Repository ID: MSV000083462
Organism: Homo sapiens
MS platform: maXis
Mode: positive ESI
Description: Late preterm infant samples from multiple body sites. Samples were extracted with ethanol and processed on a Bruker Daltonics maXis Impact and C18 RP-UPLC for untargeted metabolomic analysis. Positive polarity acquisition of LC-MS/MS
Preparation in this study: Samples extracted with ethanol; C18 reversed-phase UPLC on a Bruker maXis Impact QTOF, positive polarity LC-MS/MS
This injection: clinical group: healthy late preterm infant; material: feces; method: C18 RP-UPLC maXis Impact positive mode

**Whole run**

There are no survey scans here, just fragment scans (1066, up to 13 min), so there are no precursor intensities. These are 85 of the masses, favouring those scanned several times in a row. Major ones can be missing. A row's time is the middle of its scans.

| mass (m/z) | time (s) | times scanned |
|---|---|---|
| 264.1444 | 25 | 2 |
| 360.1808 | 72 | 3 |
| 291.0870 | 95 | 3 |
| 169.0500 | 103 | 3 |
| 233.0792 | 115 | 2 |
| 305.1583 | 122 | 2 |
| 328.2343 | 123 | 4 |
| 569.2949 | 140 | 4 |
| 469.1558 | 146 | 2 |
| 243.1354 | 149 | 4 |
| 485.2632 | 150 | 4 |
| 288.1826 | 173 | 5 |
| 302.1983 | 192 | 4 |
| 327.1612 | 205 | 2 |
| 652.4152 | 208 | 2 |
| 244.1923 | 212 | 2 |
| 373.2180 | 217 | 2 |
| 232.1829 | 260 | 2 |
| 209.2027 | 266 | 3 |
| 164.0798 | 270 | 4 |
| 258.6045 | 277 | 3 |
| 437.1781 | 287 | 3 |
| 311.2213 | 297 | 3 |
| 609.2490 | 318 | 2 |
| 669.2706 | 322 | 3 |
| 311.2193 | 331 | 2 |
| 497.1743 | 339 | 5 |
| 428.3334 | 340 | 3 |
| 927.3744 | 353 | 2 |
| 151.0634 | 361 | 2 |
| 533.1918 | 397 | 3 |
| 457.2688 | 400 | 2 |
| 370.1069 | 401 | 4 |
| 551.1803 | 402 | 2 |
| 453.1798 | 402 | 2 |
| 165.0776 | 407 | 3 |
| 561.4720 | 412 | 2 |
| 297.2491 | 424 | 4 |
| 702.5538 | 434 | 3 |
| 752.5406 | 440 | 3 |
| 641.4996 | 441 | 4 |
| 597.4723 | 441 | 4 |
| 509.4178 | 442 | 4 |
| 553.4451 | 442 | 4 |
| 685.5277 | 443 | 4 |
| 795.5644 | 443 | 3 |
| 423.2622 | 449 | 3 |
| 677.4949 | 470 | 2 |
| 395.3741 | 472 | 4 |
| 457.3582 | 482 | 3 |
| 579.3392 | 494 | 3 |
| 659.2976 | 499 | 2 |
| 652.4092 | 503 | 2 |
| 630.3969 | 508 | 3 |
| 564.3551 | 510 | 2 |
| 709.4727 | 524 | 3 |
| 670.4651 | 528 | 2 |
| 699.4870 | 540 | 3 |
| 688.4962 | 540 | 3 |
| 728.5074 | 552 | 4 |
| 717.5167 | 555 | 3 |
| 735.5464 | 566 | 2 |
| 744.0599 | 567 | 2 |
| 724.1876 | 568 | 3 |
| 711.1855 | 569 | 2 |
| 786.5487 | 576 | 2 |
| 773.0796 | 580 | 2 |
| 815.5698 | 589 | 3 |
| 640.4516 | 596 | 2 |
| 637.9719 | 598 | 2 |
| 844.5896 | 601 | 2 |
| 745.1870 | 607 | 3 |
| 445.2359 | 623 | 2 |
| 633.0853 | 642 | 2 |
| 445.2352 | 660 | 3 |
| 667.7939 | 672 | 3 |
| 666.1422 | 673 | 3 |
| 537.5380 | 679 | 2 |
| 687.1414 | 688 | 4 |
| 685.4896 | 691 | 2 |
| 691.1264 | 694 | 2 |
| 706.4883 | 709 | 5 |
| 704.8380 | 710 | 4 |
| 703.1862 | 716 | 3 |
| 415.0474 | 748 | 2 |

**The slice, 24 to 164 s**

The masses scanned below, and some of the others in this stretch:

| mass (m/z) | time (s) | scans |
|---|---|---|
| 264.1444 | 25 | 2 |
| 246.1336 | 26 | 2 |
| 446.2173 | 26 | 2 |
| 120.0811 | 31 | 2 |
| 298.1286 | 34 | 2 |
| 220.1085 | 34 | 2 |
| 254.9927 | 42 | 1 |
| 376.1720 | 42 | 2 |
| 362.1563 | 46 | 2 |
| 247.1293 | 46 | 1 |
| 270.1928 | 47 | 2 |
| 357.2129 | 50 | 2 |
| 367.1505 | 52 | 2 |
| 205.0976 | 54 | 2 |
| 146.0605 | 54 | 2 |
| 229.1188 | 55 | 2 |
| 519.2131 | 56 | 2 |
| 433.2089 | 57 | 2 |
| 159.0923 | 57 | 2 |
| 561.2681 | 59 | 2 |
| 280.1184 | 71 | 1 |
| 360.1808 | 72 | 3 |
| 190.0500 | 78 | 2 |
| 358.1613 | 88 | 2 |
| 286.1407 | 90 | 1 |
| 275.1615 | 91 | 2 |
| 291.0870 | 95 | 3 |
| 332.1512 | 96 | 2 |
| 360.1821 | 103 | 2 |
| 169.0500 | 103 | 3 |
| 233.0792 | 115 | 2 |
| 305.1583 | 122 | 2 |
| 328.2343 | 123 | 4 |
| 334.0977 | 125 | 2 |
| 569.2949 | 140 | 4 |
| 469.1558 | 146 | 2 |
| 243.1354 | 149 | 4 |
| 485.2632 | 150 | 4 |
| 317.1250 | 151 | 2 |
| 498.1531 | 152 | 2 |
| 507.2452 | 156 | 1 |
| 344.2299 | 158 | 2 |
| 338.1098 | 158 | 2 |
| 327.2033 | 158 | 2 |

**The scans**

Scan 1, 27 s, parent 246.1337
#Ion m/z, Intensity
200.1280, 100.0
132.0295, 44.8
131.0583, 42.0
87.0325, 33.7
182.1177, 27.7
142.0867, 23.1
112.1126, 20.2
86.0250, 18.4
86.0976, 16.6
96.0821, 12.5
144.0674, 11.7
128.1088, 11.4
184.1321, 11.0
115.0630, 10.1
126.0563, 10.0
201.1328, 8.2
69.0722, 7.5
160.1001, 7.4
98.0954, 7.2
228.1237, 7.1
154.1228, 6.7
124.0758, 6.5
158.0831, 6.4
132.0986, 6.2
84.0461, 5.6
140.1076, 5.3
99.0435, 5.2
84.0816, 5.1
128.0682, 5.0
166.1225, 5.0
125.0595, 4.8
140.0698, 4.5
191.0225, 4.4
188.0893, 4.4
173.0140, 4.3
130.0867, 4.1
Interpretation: Likely formula C11H19NO5 ([M+H]+, ion C11H20NO5+). Class: Carboxylic acids and derivatives.
Chance of each structure for C11H19NO5 [M+H]+: CC(=O)CC(NC(CC(C)C)C(=O)O)C(=O)O (in silico) (0.14); something else (0.86)
Fragment ions: 84.0461: C4H6NO+; 84.0816: C5H10N+; 86.0250: C3H4NO2+; 86.0976: C5H12N+; 96.0821: C6H10N+; 99.0435: C5H7O2+; 112.1126: C7H14N+; 124.0758: C7H10NO+; 125.0595: C7H9O2+; 126.0563: C6H8NO2+; 128.1088: C7H14NO+; 130.0867: C6H12NO2+; 132.0295: C4H6NO4+; 140.0698: C7H10NO2+; 140.1076: C8H14NO+; 142.0867: C7H12NO2+; 144.0674: C6H10NO3+; 154.1228: C9H16NO+; 158.0831: C7H12NO3+; 166.1225: C10H16NO+; 182.1177: C10H16NO2+; 200.1280: C10H18NO3+; 228.1237: C11H18NO4+

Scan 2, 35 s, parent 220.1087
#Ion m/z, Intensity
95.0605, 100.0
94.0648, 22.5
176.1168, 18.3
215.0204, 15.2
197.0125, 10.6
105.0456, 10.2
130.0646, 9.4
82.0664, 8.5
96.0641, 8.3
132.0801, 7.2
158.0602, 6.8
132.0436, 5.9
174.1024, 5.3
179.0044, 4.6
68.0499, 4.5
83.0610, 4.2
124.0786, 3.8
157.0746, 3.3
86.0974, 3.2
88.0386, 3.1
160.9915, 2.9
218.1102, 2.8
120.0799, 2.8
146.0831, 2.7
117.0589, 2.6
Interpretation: Likely formula C11H13N3O2 ([M+H]+, ion C11H14N3O2+).
Fragment ions: 68.0499: C4H6N+; 82.0664: C5H8N+; 83.0610: C4H7N2+; 94.0648: C6H8N+; 95.0605: C5H7N2+; 105.0456: C6H5N2+; 130.0646: C9H8N+; 132.0436: C8H6NO+; 132.0801: C9H10N+; 158.0602: C10H8NO+; 174.1024: C10H12N3+

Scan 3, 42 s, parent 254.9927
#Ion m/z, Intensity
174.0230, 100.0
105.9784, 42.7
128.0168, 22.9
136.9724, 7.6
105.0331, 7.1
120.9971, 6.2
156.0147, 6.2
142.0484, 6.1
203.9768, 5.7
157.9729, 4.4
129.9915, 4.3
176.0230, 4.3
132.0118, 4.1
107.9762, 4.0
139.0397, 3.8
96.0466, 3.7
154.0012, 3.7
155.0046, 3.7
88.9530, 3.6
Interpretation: Ion formula probably C6H11N2O3S3+.
Fragment ions: 105.9784: C2H4NS2+; 107.9762: CH2NO3S+; 120.9971: C3H5O3S+; 128.0168: C5H6NOS+; 132.0118: C4H6NO2S+; 136.9724: C3H5O2S2+; 156.0147: C3H10NO2S2+; 157.9729: C5H4NOS2+; 174.0230: C6H8NO3S+

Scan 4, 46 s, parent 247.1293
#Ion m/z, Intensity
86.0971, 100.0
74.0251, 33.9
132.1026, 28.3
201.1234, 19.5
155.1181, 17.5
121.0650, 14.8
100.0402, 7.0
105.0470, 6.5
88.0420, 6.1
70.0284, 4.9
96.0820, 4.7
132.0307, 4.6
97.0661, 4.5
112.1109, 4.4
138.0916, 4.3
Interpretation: Likely formula C10H18N2O5 ([M+H]+, ion C10H19N2O5+).
Chance of each structure for C10H18N2O5 [M+H]+: beta-Aspartylleucine, CC(C)CC(NC(=O)CC(N)C(=O)O)C(=O)O (0.43); Asp-Ile, CCC(C)C(NC(=O)C(N)CC(=O)O)C(=O)O (0.03); something else (0.54)
Fragment ions: 70.0284: C3H4NO+; 74.0251: C2H4NO2+; 86.0971: C5H12N+; 96.0820: C6H10N+; 97.0661: C6H9O+; 100.0402: C4H6NO2+; 121.0650: C8H9O+; 132.0307: C4H6NO4+; 132.1026: C6H14NO2+; 138.0916: C8H12NO+; 155.1181: C8H15N2O+; 201.1234: C9H17N2O3+

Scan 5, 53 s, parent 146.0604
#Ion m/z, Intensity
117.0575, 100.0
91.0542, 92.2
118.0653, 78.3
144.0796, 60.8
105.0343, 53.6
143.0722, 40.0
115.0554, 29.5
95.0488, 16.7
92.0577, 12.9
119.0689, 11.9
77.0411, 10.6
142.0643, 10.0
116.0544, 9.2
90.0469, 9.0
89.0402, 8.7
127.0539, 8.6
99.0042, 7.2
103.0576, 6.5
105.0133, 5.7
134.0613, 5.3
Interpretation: Composition C9H8NO+; not identified further. Class: Indoles and derivatives. Possibly formed in the source.
Fragment ions: 89.0402: C7H5+; 91.0542: C7H7+; 105.0343: C7H5O+; 118.0653: C8H8N+

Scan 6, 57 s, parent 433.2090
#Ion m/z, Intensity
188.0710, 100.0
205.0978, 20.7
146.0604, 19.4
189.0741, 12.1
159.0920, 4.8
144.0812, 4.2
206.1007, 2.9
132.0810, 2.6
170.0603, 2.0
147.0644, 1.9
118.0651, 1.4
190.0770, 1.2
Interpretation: Likely formula C21H28N4O6 ([M+H]+, ion C21H29N4O6+).
Fragment ions: 144.0812: C10H10N+; 146.0604: C9H8NO+; 159.0920: C10H11N2+; 188.0710: C11H10NO2+; 205.0978: C11H13N2O2+

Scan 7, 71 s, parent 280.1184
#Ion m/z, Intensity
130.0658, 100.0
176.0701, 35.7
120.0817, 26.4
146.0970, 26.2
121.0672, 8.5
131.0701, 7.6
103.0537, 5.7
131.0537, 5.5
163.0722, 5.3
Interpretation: By mass alone: 146.0970 C10H12N+, 130.0658 C9H8N+, 120.0817 C8H10N+. Commonly read as 130.0658 (indole methylene), 120.0817 (phenylalanine immonium), though other structures fit. Formula: undetermined. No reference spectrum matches.

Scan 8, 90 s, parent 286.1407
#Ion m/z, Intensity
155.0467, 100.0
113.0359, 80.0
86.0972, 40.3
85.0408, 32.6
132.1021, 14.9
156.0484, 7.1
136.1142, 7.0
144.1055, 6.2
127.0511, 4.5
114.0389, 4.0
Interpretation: Likely formula C12H19N3O5 ([M+H]+, ion C12H20N3O5+). Class: Carboxylic acids and derivatives.
Chance of each structure for C12H19N3O5 [M+H]+: CC(C)CC(NC(=O)CCN1CC(O)=NC1=O)C(=O)O (in silico) (0.11); something else (0.89)
Fragment ions: 85.0408: C3H5N2O+; 86.0972: C5H12N+; 113.0359: C4H5N2O2+; 127.0511: C5H7N2O2+; 132.1021: C6H14NO2+; 136.1142: C9H14N+; 155.0467: C6H7N2O3+

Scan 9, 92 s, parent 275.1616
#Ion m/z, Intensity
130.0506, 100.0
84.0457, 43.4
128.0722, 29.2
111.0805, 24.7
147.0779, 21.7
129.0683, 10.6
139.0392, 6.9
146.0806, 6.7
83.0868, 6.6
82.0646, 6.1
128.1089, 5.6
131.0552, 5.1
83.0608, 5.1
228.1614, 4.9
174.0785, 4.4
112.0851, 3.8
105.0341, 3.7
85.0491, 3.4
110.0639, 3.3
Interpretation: Likely formula C12H22N2O5 ([M+H]+, ion C12H23N2O5+).
Fragment ions: 82.0646: C5H8N+; 83.0608: C4H7N2+; 83.0868: C6H11+; 84.0457: C4H6NO+; 111.0805: C7H11O+; 128.0722: C6H10NO2+; 128.1089: C7H14NO+; 130.0506: C5H8NO3+; 139.0392: C7H7O3+; 146.0806: C6H12NO3+; 147.0779: C5H11N2O3+; 174.0785: C7H12NO4+

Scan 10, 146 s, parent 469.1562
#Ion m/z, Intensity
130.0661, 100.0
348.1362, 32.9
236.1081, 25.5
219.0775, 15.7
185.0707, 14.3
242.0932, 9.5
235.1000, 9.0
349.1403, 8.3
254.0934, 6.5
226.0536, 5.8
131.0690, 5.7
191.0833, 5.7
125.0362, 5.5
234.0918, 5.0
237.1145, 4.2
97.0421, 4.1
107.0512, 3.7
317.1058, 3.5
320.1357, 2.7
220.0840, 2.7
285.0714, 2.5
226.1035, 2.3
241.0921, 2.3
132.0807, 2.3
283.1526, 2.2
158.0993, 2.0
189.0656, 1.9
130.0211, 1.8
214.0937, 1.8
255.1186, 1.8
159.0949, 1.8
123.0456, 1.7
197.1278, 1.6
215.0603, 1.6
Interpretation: Likely formula C23H24N4O5S ([M+H]+, ion C23H25N4O5S+).
Chance of each structure for C23H24N4O5S [M+H]+: NC(CSC(c1ccc(O)cc1)C1NC(=O)C(Cc2c[nH]c3ccccc23)NC1=O)C(=O)O (in silico) (0.22); something else (0.78)
Fragment ions: 125.0362: C5H5N2O2+; 130.0661: C9H8N+; 191.0833: C10H11N2O2+; 219.0775: C11H11N2O3+; 226.0536: C10H12NO3S+; 242.0932: C13H12N3O2+; 254.0934: C14H12N3O2+

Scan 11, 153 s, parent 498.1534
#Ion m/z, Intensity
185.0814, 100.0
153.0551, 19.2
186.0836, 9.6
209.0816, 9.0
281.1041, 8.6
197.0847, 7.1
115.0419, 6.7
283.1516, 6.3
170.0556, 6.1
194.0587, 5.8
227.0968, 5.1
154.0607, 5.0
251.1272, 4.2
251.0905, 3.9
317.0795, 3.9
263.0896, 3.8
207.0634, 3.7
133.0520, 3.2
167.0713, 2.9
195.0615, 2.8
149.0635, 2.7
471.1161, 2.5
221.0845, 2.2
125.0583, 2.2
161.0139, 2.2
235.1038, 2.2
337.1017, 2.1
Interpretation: Composition C19H29N3NaO9S+; not identified further. Another ion of the same compound would help confirm this.
Fragment ions: 153.0551: C8H9O3+; 185.0814: C9H13O4+; 197.0847: C7H17O4S+; 209.0816: C11H13O4+; 227.0968: C8H19O5S+

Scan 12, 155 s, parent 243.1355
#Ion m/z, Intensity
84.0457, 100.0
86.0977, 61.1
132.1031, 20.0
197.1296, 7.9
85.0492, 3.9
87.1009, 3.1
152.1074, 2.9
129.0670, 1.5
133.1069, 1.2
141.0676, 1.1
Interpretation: Composition C11H19N2O4+; not identified further. Class: Carboxylic acids and derivatives.
Fragment ions: 84.0457: C4H6NO+; 86.0977: C5H12N+; 132.1031: C6H14NO2+; 197.1296: C10H17N2O2+

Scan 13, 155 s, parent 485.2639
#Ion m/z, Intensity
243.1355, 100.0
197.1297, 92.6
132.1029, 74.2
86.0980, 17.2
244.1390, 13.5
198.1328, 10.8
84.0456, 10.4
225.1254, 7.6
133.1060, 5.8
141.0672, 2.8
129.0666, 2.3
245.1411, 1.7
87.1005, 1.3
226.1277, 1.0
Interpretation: Ion formula probably C22H37N4O8+. Class: Carboxylic acids and derivatives.
Fragment ions: 84.0456: C4H6NO+; 86.0980: C5H12N+; 132.1029: C6H14NO2+; 197.1297: C10H17N2O2+; 225.1254: C11H17N2O3+; 243.1355: C11H19N2O4+

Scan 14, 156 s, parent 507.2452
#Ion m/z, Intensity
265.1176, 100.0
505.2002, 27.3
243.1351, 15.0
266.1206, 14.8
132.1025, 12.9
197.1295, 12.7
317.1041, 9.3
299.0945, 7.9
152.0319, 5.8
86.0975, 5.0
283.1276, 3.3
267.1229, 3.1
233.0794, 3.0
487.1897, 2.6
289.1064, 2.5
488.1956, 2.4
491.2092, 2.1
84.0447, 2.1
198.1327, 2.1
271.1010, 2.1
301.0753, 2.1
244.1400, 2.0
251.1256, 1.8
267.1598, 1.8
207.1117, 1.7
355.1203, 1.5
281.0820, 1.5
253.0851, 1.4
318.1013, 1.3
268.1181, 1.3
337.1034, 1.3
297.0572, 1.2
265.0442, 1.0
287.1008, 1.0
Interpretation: Likely formula C11H18N2O4 ([2M+Na]+, ion C22H36N4NaO8+). Class: Carboxylic acids and derivatives. Another ion of the same compound would help confirm this.
Fragment ions: 86.0975: C5H12N+; 132.1025: C6H14NO2+

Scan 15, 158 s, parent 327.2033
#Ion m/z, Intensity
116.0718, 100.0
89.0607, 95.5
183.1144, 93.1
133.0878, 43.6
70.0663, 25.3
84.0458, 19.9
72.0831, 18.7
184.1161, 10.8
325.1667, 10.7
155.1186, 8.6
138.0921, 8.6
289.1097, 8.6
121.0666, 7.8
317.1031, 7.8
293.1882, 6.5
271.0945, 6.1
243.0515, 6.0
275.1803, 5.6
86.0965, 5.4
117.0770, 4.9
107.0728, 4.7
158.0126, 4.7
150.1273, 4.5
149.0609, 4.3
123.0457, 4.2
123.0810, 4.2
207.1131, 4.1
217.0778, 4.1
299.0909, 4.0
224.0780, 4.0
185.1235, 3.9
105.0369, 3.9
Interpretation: By mass alone: 116.0718 C5H10NO2+, 89.0607 C4H9O2+, 86.0965 C5H12N+, 84.0458 C4H6NO+, 70.0663 C4H8N+. Commonly read as 89.0607 (polyethylene glycol unit), 84.0458 (glutamate or glutamine fragment), 70.0663 (proline immonium), though other structures fit. Ranked ion formulas (unconfirmed): C15H27N4O4+ 0.13. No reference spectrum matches.

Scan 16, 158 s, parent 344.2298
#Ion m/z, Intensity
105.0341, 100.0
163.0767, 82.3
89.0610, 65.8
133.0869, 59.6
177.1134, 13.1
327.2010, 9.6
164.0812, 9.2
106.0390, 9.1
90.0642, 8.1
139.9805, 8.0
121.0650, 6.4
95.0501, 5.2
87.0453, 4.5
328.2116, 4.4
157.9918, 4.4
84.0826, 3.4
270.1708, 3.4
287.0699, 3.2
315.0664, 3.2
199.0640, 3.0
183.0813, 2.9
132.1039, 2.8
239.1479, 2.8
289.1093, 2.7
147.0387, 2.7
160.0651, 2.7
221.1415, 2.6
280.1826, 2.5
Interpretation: [M+NH4]+ of C14H30O8, probably heptaethylene glycol, OCCOCCOCCOCCOCCOCCOCCO.
Chance of each structure for C14H30O8 [M+NH4]+: heptaethylene glycol, OCCOCCOCCOCCOCCOCCOCCO (0.87); something else (0.13)
Fragment ions: 87.0453: C4H7O2+; 89.0610: C4H9O2+ (piece *CCOCCO); 95.0501: C6H7O+; 105.0341: C7H5O+; 121.0650: C8H9O+; 133.0869: C6H13O3+ (piece *CCOCCOCCO); 163.0767: C10H11O2+; 177.1134: C8H17O4+ (piece *CCOCCOCCOCCO); 327.2010: C14H31O8+

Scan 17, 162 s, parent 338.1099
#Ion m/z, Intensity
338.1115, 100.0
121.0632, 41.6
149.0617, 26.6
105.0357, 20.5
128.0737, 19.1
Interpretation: [M+Na]+ of C18H18O5, probably Diethylene glycol dibenzoate, O=C(OCCOCCOC(=O)c1ccccc1)c1ccccc1. The selected precursor is its M+1 isotope peak.

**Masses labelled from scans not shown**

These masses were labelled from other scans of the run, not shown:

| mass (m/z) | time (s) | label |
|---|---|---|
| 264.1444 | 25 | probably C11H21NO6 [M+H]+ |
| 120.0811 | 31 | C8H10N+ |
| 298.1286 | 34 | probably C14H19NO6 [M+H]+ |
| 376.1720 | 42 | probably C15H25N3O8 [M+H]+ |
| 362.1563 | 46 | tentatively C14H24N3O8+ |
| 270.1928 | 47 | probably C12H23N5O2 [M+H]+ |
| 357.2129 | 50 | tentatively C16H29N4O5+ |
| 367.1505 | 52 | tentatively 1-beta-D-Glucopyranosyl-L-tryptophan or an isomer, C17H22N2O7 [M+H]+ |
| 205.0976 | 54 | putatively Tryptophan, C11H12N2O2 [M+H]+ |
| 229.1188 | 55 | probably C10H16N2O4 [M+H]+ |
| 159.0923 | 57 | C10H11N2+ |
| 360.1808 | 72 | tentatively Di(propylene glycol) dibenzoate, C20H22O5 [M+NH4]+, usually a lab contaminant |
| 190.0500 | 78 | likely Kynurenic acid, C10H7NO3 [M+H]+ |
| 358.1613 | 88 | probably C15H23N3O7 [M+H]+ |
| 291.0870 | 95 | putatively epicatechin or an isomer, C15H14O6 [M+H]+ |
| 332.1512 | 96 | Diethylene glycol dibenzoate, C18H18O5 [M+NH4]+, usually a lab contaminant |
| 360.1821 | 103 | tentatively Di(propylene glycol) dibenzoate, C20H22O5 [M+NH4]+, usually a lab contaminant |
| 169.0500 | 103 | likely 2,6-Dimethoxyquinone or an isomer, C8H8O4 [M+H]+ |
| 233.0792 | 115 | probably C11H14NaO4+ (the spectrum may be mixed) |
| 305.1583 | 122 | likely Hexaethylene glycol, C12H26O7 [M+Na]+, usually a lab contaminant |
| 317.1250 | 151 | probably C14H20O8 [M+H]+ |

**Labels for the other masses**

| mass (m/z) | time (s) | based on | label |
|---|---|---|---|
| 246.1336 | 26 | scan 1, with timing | probably [M+H-H2O]+ of the molecule that gives 264.1444 (C11H21NO6) |
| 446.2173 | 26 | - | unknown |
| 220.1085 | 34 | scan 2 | probably C11H13N3O2 [M+H]+ |
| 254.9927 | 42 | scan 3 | tentatively C6H11N2O3S3+ |
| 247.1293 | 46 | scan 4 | probably C10H18N2O5 [M+H]+ |
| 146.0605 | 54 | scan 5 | C9H8NO+ |
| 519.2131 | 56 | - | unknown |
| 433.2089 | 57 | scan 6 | probably C21H28N4O6 [M+H]+ |
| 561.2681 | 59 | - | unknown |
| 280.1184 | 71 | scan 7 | unknown |
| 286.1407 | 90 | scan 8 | probably C12H19N3O5 [M+H]+ |
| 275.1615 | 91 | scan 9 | probably C12H22N2O5 [M+H]+ |
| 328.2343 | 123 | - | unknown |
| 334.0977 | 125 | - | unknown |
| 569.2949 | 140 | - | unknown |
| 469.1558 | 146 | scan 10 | probably C23H24N4O5S [M+H]+ |
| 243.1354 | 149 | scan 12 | C11H19N2O4+ |
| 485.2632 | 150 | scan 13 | tentatively C22H37N4O8+ |
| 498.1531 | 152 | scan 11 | probably C19H29N3NaO9S+ |
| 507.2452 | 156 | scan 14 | probably C11H18N2O4 [2M+Na]+ |
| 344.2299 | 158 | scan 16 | likely heptaethylene glycol, C14H30O8 [M+NH4]+, usually a lab contaminant |
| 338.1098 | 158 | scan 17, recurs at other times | perhaps an isotope peak of C18H18NaO5+ (perhaps background, or a peak's tail) |
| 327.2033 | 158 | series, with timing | probably [M+H]+ of the molecule that gives 344.2299 (likely heptaethylene glycol), usually a lab contaminant |

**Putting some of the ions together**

- At 25 s, 2 masses probably come from one molecule, C11H21NO6: 264.1444 [M+H]+ and 246.1336 [M+H-H2O]+.
- At 158 s, 2 masses probably come from one molecule, likely heptaethylene glycol (C14H30O8), usually a lab contaminant: 344.2299 [M+NH4]+ and 327.2033 [M+H]+.